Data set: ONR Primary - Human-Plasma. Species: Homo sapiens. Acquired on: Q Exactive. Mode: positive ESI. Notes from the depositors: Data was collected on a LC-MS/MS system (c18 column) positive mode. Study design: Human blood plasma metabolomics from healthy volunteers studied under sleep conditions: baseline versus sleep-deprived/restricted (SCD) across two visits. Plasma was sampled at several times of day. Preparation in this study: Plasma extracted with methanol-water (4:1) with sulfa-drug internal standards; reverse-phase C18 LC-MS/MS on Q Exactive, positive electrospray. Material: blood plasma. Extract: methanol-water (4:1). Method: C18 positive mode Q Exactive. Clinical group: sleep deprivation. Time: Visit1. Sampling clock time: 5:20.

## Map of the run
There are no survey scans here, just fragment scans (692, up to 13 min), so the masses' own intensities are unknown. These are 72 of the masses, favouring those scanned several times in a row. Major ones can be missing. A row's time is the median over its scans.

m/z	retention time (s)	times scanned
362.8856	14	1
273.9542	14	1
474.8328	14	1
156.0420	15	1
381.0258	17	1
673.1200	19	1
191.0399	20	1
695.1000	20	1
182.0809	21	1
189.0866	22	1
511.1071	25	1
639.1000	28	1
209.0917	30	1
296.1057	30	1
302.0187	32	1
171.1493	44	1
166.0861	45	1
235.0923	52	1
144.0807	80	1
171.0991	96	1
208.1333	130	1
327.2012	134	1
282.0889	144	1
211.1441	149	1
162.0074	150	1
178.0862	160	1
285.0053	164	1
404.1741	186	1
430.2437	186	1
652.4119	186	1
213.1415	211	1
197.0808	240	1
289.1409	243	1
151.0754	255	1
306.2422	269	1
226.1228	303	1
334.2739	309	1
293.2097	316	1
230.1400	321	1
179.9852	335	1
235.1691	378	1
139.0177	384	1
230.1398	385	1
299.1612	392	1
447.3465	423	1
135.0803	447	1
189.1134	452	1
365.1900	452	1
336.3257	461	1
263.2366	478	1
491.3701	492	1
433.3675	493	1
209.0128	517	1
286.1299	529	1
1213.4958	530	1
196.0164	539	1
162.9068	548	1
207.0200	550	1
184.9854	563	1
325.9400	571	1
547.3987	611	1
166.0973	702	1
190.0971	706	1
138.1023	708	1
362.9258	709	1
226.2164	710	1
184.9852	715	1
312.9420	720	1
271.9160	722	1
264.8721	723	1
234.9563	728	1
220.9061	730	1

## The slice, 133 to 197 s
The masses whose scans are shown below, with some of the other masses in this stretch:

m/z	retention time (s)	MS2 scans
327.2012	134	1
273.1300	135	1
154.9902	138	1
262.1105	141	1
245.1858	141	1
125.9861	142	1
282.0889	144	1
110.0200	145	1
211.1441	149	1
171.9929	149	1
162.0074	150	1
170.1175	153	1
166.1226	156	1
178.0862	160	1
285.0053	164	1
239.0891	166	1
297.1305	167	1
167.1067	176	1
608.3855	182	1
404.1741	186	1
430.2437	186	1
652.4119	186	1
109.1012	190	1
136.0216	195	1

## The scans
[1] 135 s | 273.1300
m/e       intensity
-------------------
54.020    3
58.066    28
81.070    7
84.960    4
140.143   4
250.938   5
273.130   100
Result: Likely inorganic or metal-containing ion. A better scan would help confirm this. Confidence 0.77.

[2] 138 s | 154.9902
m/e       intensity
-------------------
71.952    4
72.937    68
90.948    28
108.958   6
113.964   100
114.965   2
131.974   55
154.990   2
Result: Likely inorganic or metal-containing ion. Confidence 0.80.

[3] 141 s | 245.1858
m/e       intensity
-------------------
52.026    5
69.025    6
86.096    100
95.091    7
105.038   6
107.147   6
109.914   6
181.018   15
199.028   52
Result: [M+H]+ of C12H24N2O3; a weak lead is Leucylleucine, CC(C)CC(N)C(=O)NC(CC(C)C)C(=O)O or something close to it. Confidence 0.51. Class: Carboxylic acids and derivatives.
Structure candidates for C12H24N2O3 [M+H]+, most likely first:
- 0.22 Leucylleucine, CC(C)CC(N)C(=O)NC(CC(C)C)C(=O)O
- 0.07 H-Leu-Ile-OH, CCC(C)C(NC(=O)C(N)CC(C)C)C(=O)O
- 0.05 Isoleucylisoleucine, CCC(C)C(N)C(=O)NC(C(=O)O)C(C)CC
- 0.04 H-Ile-Leu-OH, CCC(C)C(N)C(=O)NC(CC(C)C)C(=O)O
- 0.62 something else
Peaks:
- 86.096: C5H12N+ (loss of C7H13NO3)

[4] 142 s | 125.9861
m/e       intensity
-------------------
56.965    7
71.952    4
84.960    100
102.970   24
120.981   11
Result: Reads as calcium adduct ion (CaC3H4NO2+). Confidence 0.65.

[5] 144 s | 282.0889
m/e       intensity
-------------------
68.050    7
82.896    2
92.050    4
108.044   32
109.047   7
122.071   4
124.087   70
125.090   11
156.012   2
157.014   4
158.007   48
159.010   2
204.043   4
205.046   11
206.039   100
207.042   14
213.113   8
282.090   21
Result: Low-mass fragments fit 124.087 C6H10N3+, 108.044 C6H6NO+, 68.050 C4H6N+.

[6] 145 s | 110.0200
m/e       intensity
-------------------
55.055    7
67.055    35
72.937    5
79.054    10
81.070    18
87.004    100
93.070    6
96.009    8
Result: Likely inorganic or metal-containing ion. A better scan would help confirm this. Confidence 0.90.

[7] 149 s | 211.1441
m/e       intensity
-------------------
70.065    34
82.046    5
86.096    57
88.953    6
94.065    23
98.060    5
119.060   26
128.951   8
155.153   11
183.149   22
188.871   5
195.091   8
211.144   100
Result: [M+H]+ of C11H18N2O2; a weak lead is Cyclo(proline-leucine), CC(C)CC1NC(=O)C2CCCN2C1=O or something close to it. Confidence 0.60. Class: Carboxylic acids and derivatives.
Peaks:
- 211.144: C11H19N2O2+ precursor
- 183.149: C10H19N2O+ (loss of CO)
- 155.153: C9H19N2+ (loss of C2O2)
- 98.060: C5H8NO+ (loss of C6H11NO)
- 94.065: C6H8N+ (loss of C5H11NO2)
- 86.096: C5H12N+ (loss of C6H7NO2)
- 70.065: C4H8N+ (loss of C7H11NO2)

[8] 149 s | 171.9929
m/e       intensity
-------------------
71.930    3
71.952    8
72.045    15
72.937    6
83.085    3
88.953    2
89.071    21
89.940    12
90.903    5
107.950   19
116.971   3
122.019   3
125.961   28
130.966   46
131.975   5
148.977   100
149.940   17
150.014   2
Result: Likely inorganic or metal-containing ion. Confidence 0.80.

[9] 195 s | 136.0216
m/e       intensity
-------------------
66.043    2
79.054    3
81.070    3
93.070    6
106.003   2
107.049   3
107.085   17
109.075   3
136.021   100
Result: Tentative composition C7H6NS+.

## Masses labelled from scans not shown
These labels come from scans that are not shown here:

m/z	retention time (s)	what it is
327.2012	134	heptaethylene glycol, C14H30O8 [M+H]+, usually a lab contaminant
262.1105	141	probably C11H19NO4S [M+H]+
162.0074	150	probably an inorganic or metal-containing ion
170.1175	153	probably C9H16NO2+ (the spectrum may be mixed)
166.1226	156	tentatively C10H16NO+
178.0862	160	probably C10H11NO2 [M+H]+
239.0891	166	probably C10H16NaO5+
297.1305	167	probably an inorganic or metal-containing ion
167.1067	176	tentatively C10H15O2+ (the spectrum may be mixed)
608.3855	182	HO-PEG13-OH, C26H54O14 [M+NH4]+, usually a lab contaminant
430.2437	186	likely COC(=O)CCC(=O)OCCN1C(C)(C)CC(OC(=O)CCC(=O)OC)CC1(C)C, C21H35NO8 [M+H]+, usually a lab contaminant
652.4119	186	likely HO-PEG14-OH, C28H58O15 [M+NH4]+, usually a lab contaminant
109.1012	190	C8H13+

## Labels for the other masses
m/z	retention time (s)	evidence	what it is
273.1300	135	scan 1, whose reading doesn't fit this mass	unknown
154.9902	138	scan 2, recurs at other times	probably an inorganic or metal-containing ion (perhaps background, or a peak's tail)
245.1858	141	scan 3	tentatively Leucylleucine or an isomer, C12H24N2O3 [M+H]+
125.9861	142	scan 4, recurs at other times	probably a calcium adduct ion (perhaps background, or a peak's tail)
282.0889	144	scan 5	unknown
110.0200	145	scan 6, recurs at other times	probably an inorganic or metal-containing ion (perhaps background, or a peak's tail)
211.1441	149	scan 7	tentatively Cyclo(proline-leucine) or an isomer, C11H18N2O2 [M+H]+
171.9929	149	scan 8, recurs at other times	probably an inorganic or metal-containing ion (perhaps background, or a peak's tail)
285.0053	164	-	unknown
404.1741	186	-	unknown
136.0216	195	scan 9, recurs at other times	tentatively C7H6NS+ (perhaps background, or a peak's tail)